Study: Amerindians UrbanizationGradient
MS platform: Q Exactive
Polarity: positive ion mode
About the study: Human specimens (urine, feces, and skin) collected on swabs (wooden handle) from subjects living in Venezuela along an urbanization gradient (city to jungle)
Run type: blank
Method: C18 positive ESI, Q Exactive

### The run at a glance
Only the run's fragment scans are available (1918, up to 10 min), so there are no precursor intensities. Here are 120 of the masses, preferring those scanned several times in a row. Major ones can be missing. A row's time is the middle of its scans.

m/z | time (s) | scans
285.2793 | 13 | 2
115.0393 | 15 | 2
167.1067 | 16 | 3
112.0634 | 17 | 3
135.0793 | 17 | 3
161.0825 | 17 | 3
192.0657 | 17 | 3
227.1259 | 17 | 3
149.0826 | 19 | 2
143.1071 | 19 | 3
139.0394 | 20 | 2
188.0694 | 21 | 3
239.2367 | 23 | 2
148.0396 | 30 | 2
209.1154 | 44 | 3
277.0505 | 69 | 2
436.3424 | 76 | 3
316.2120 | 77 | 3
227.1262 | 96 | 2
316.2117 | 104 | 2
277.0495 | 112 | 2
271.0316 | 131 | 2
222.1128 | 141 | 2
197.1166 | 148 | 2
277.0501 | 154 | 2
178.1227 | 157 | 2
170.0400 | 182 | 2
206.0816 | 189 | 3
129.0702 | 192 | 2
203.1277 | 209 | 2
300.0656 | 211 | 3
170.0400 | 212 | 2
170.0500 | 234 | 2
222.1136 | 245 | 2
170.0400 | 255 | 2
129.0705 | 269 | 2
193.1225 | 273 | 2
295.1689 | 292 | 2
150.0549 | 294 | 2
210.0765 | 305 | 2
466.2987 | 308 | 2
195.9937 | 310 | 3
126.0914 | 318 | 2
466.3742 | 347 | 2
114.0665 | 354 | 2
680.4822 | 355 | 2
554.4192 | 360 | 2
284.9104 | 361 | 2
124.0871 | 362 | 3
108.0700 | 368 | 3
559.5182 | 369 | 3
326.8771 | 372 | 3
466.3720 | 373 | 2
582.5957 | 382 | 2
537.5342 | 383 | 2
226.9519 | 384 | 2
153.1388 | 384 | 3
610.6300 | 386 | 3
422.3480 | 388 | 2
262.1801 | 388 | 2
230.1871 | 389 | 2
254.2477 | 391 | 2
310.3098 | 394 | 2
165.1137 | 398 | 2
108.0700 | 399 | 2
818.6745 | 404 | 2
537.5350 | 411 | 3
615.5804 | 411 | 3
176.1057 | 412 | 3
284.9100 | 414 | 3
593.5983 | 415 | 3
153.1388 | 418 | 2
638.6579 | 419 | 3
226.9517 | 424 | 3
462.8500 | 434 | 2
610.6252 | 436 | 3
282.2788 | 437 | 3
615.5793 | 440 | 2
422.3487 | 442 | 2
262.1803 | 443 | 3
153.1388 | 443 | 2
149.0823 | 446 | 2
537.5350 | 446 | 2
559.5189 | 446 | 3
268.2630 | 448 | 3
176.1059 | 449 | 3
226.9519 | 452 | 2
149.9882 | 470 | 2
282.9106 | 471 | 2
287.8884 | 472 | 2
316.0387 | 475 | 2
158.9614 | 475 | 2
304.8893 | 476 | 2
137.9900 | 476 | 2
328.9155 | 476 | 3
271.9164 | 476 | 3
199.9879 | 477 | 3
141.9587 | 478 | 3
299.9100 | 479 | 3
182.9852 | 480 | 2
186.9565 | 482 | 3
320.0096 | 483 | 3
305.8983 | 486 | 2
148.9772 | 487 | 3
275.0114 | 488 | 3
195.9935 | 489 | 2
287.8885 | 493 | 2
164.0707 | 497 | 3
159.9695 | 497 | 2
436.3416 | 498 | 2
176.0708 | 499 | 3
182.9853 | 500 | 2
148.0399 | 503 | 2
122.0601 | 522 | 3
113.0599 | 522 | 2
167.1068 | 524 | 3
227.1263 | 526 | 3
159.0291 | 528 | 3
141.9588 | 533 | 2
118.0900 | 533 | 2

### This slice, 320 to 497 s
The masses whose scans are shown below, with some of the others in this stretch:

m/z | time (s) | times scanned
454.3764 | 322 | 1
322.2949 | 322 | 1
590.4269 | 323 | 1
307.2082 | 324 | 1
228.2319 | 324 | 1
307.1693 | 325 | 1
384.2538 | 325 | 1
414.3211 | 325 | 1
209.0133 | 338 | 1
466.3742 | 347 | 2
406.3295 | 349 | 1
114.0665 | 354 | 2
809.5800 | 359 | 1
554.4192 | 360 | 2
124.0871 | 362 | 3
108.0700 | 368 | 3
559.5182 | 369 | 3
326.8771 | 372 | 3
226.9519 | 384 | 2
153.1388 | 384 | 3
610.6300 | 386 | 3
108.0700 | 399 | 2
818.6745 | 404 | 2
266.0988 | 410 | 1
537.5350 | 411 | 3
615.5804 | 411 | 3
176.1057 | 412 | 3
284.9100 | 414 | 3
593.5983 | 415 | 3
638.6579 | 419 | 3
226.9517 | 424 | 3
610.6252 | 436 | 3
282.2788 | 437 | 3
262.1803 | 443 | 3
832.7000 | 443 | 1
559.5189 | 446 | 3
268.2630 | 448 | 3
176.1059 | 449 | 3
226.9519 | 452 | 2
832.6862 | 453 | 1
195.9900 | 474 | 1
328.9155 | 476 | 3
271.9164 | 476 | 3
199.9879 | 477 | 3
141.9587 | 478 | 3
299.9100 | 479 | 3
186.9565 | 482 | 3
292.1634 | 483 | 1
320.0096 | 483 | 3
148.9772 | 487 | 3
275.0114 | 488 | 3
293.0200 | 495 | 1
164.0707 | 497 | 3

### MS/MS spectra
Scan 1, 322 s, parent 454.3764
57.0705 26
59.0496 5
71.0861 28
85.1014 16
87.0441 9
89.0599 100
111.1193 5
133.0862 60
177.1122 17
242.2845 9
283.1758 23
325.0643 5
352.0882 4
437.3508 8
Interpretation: Tentatively CCCCCCCCCCCOCCOCCOCCOCCOCCOCCO or a related isomer (C23H48O7, [M+NH4]+). Likely class: Organooxygen compounds.
Fragment ions: 57.0705 C4H9+; 59.0496 C3H7O+; 71.0861 C5H11+; 85.1014 C6H13+; 87.0441 C4H7O2+; 89.0599 C4H9O2+; 133.0862 C6H13O3+; 177.1122 C8H17O4+; 242.2845 C16H36N+; 283.1758 C12H27O7+

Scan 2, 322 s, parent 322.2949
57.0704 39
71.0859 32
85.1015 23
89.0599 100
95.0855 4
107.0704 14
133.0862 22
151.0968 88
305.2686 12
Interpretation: Likely 2-[2-(2-undecoxyethoxy)ethoxy]ethanol, CCCCCCCCCCCOCCOCCOCCO or a close isomer (C17H36O4, [M+NH4]+). Likely class: Organooxygen compounds.
Fragment ions: 57.0704 C4H9+; 71.0859 C5H11+; 85.1015 C6H13+; 95.0855 C7H11+; 107.0704 C4H11O3+; 151.0968 C6H15O4+; 305.2686 C17H37O4+ loss of NH3

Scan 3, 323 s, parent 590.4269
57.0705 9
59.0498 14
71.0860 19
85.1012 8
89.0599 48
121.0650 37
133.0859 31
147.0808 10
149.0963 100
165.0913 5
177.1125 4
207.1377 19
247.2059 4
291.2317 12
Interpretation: Ion formula probably C31H60NO9+.
Fragment ions: 57.0705 C4H9+; 59.0498 C3H7O+; 71.0860 C5H11+; 85.1012 C6H13+; 121.0650 C8H9O+; 147.0808 C10H11O+; 149.0963 C10H13O+; 165.0913 C10H13O2+; 207.1377 C13H19O2+; 247.2059 C17H27O+; 291.2317 C19H31O2+
Possible structures for C31H56O9 [M+NH4]+ (probability): CCCCCCCCCc1ccc(OCCOCCOCCOCCOCCOCCOCCOCCO)cc1 (27%); CCCCCCCCCc1ccccc1OCCOCCOCCOCCOCCOCCOCCOCCO (5%); CCCCCCC(C)(C)c1ccc(OCCOCCOCCOCCOCCOCCOCCOCCO)cc1 (4%); none of these (64%)

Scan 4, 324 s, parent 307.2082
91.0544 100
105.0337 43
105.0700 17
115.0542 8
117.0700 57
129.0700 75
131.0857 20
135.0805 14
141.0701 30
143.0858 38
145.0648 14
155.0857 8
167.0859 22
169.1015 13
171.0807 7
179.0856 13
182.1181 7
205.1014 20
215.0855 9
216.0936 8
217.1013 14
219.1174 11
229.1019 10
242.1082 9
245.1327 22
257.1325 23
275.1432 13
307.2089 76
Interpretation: By mass alone: 135.0805 C9H11O+, 131.0857 C10H11+, 117.0700 C9H9+, 105.0700 C8H9+, 91.0544 C7H7+. Often a marker: 91.0544 (benzyl or tropylium); isomers are possible.

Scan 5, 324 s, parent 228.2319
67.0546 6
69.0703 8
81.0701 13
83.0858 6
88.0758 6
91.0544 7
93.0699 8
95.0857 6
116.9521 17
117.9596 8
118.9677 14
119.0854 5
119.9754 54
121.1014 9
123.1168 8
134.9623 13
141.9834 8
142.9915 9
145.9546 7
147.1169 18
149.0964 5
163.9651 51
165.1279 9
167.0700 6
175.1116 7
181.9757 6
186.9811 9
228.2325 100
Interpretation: Ion formula probably C14H30NO+. A better scan would help confirm this. Some main peaks are unassigned, so the spectrum may be mixed.

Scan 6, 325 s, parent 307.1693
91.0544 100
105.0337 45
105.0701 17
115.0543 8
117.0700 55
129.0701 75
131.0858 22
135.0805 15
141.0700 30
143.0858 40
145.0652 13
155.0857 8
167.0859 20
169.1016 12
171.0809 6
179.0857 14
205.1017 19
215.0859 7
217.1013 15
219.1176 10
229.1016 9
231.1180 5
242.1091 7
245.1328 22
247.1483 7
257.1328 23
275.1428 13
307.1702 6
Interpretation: C21H23O2+; most likely C21H22O2 as [M+H]+. No structure assigned.
Fragment ions: 91.0544 C7H7+; 105.0337 C7H5O+; 105.0701 C8H9+; 115.0543 C9H7+; 117.0700 C9H9+; 129.0701 C10H9+; 131.0858 C10H11+; 135.0805 C9H11O+; 141.0700 C11H9+; 143.0858 C11H11+; 145.0652 C10H9O+; 155.0857 C12H11+; 167.0859 C13H11+; 169.1016 C13H13+; 171.0809 C12H11O+; 179.0857 C14H11+; 205.1017 C16H13+; 217.1013 C17H13+ loss of C4H10O2; 219.1176 C17H15+ loss of C4H8O2; 229.1016 C18H13+; 231.1180 C18H15+ loss of C3H8O2; 245.1328 C19H17+ loss of C2H6O2; 247.1483 C19H19+ loss of C2H4O2; 257.1328 C20H17+; 275.1428 C20H19O+ loss of CH4O; 307.1702 C21H23O2+ (precursor)

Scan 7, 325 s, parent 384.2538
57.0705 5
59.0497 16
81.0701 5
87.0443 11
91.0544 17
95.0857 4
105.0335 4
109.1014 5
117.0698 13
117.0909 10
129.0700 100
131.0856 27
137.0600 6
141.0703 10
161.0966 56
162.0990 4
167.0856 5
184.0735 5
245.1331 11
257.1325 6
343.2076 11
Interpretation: C24H34NO3+; most likely C24H30O3 as [M+NH4]+. No structure assigned.
Fragment ions: 57.0705 C4H9+; 59.0497 C3H7O+; 81.0701 C6H9+; 87.0443 C4H7O2+; 91.0544 C7H7+; 95.0857 C7H11+; 105.0335 C7H5O+; 109.1014 C8H13+; 117.0698 C9H9+; 117.0909 C6H13O2+; 129.0700 C10H9+; 131.0856 C10H11+; 137.0600 C8H9O2+; 141.0703 C11H9+; 161.0966 C11H13O+; 167.0856 C13H11+

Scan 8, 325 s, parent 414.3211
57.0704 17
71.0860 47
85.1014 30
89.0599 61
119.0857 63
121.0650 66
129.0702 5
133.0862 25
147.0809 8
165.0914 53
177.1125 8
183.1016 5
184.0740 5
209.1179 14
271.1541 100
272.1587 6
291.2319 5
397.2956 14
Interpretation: Tentatively nonoxynol 4, CCCCCCCCCc1ccc(OCCOCCOCCOCCO)cc1 or a related isomer (C23H40O5, [M+NH4]+).
Fragment ions: 57.0704 C4H9+; 71.0860 C5H11+; 85.1014 C6H13+; 119.0857 C9H11+; 121.0650 C8H9O+; 129.0702 C10H9+; 147.0809 C10H11O+; 165.0914 C10H13O2+; 183.1016 C10H15O3+; 209.1179 C12H17O3+; 271.1541 C14H23O5+; 397.2956 C23H41O5+ loss of NH3

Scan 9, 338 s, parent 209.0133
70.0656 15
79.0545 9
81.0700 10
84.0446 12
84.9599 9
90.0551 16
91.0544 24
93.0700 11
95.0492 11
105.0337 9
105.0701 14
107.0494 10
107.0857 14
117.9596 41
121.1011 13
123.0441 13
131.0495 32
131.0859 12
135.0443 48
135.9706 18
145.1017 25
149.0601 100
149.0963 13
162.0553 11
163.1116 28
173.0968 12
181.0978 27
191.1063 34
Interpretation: No annotation.

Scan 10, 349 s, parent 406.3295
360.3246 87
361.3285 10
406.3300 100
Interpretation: Composition C23H45NNaO3+; not identified further.
Fragment ions: 360.3246 C22H43NNaO+ loss of CH2O2; 406.3300 C23H45NNaO3+ (precursor)
Possible structures for C23H45NO3 [M+Na]+ (probability): Serinolamide A, CCCCCCCCCCCCCC=CCCC(=O)N(C)C(CO)COC (28%); 11-(dodecanoylamino)undecanoic acid, CCCCCCCCCCCC(=O)NCCCCCCCCCCC(=O)O (4%); none of these (68%)

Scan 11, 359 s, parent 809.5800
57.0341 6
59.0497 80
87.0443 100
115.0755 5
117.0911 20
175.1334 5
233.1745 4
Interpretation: By mass alone: 117.0911 C6H13O2+, 115.0755 C6H11O2+, 87.0443 C4H7O2+, 59.0497 C3H7O+, 57.0341 C3H5O+.

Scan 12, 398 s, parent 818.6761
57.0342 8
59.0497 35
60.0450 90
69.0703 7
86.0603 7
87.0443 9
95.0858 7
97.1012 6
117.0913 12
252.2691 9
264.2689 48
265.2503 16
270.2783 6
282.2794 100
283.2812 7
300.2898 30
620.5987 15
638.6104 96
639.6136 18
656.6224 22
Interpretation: C46H92NO10+; most likely C46H91NO10 as [M+H]+. No structure assigned. A better scan would help confirm this.
Fragment ions: 57.0342 C3H5O+; 59.0497 C3H7O+; 60.0450 C2H6NO+; 69.0703 C5H9+; 86.0603 C4H8NO+; 87.0443 C4H7O2+; 95.0858 C7H11+; 97.1012 C7H13+; 117.0913 C6H13O2+; 252.2691 C17H34N+; 264.2689 C18H34N+; 270.2783 C17H36NO+; 282.2794 C18H36NO+; 300.2898 C18H38NO2+; 620.5987 C40H78NO3+; 638.6104 C40H80NO4+; 656.6224 C40H82NO5+

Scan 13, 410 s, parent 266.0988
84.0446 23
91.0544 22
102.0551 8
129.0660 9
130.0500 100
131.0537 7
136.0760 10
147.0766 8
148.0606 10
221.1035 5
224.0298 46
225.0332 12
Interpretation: By mass alone: 147.0766 C5H11N2O3+, 136.0760 C8H10NO+, 130.0500 C5H8NO3+, 129.0660 C5H9N2O2+, 102.0551 C4H8NO2+, 91.0544 C7H7+, 84.0446 C4H6NO+. Often a marker: 91.0544 (benzyl or tropylium), 84.0446 (glutamate or glutamine fragment); isomers are possible.

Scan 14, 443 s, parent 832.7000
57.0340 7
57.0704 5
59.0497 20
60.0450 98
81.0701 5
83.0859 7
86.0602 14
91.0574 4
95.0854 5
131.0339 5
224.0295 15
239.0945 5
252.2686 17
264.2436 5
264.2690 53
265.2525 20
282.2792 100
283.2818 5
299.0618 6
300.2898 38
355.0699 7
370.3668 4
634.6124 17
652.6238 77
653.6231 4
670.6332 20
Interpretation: By mass alone: 95.0854 C7H11+, 86.0602 C4H8NO+, 83.0859 C6H11+, 60.0450 C2H6NO+, 59.0497 C3H7O+, 57.0704 C4H9+, 57.0340 C3H5O+.

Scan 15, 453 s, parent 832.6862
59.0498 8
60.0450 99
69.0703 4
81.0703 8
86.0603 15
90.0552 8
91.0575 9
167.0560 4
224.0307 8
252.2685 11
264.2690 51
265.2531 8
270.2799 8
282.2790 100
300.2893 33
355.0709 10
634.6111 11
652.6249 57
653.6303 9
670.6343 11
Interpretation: C47H94NO10+; most likely C47H93NO10 as [M+H]+. No structure assigned. Likely class: Sphingolipids.
Fragment ions: 59.0498 C3H7O+; 60.0450 C2H6NO+; 69.0703 C5H9+; 81.0703 C6H9+; 86.0603 C4H8NO+; 90.0552 C3H8NO2+; 167.0560 C5H11O6+; 252.2685 C17H34N+; 264.2690 C18H34N+; 265.2531 C18H33O+; 270.2799 C17H36NO+; 282.2790 C18H36NO+; 300.2893 C18H38NO2+; 634.6111 C41H80NO3+; 652.6249 C41H82NO4+; 670.6343 C41H84NO5+

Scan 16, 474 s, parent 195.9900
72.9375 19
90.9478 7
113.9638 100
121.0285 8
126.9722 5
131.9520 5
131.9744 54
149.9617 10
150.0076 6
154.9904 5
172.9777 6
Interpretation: Reads as inorganic or metal-containing ion. A better scan would help confirm this.

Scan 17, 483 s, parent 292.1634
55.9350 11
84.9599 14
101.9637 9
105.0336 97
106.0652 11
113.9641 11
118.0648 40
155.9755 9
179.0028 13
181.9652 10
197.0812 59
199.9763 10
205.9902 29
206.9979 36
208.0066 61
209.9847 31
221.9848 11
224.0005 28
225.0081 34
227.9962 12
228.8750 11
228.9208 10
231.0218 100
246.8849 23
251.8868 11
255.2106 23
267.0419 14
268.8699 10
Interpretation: By mass alone: 118.0648 C8H8N+, 106.0652 C7H8N+.

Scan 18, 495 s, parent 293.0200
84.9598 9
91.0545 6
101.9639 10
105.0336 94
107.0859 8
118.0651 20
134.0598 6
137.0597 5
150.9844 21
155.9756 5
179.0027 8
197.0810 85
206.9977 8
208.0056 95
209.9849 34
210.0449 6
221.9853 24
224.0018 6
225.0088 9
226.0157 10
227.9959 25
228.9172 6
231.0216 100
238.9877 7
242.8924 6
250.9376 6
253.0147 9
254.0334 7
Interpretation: By mass alone: 91.0545 C7H7+.

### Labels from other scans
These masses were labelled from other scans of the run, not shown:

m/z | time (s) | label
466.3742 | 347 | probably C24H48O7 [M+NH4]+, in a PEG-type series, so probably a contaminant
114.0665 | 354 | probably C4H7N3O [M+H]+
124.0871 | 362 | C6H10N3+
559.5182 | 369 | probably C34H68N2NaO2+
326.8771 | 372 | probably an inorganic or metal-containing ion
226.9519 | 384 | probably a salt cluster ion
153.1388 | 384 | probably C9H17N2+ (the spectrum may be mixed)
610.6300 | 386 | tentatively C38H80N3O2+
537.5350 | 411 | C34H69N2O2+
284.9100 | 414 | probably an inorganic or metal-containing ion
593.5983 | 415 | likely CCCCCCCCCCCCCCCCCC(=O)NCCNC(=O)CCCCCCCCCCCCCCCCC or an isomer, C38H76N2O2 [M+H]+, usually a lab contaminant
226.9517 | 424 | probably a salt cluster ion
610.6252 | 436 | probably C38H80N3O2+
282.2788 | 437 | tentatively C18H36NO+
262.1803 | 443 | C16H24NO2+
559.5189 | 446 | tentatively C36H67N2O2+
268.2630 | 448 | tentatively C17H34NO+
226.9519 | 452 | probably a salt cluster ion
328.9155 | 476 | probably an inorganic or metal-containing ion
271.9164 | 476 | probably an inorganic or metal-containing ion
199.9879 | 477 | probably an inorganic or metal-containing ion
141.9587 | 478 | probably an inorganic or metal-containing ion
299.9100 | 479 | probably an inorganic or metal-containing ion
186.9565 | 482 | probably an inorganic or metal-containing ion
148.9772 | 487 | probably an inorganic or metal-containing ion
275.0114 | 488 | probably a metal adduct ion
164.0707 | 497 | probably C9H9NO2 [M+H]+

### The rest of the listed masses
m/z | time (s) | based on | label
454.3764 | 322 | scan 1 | tentatively CCCCCCCCCCCOCCOCCOCCOCCOCCOCCO or an isomer, C23H48O7 [M+NH4]+, usually a lab contaminant
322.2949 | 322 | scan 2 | likely 2-[2-(2-undecoxyethoxy)ethoxy]ethanol or an isomer, C17H36O4 [M+NH4]+, usually a lab contaminant
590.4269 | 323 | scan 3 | tentatively C31H60NO9+
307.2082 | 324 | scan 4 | unknown
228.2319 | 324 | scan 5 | tentatively C14H30NO+ (the spectrum may be mixed)
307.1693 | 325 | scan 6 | probably C21H22O2 [M+H]+
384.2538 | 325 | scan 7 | probably C24H30O3 [M+NH4]+
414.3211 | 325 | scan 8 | tentatively nonoxynol 4 or an isomer, C23H40O5 [M+NH4]+, usually a lab contaminant
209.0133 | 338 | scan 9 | unknown
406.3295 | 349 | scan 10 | C23H45NNaO3+
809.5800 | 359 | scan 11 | unknown
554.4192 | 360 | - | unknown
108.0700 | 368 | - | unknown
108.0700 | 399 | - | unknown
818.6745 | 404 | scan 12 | probably C46H91NO10 [M+H]+
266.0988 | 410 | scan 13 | unknown
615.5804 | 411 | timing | probably [M+Na]+ of the molecule that gives 593.5983 (C38H76N2O2), usually a lab contaminant
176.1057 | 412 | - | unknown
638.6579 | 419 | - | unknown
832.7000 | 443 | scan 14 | unknown
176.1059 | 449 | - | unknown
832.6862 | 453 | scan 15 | probably C47H93NO10 [M+H]+
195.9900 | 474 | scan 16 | probably an inorganic or metal-containing ion
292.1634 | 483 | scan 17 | unknown
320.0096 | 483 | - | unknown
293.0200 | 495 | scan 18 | unknown

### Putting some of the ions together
- At 415 s, 2 masses probably come from one molecule, likely CCCCCCCCCCCCCCCCCC(=O)NCCNC(=O)CCCCCCCCCCCCCCCCC or an isomer (C38H76N2O2), usually a lab contaminant: 593.5983 [M+H]+ and 615.5804 [M+Na]+.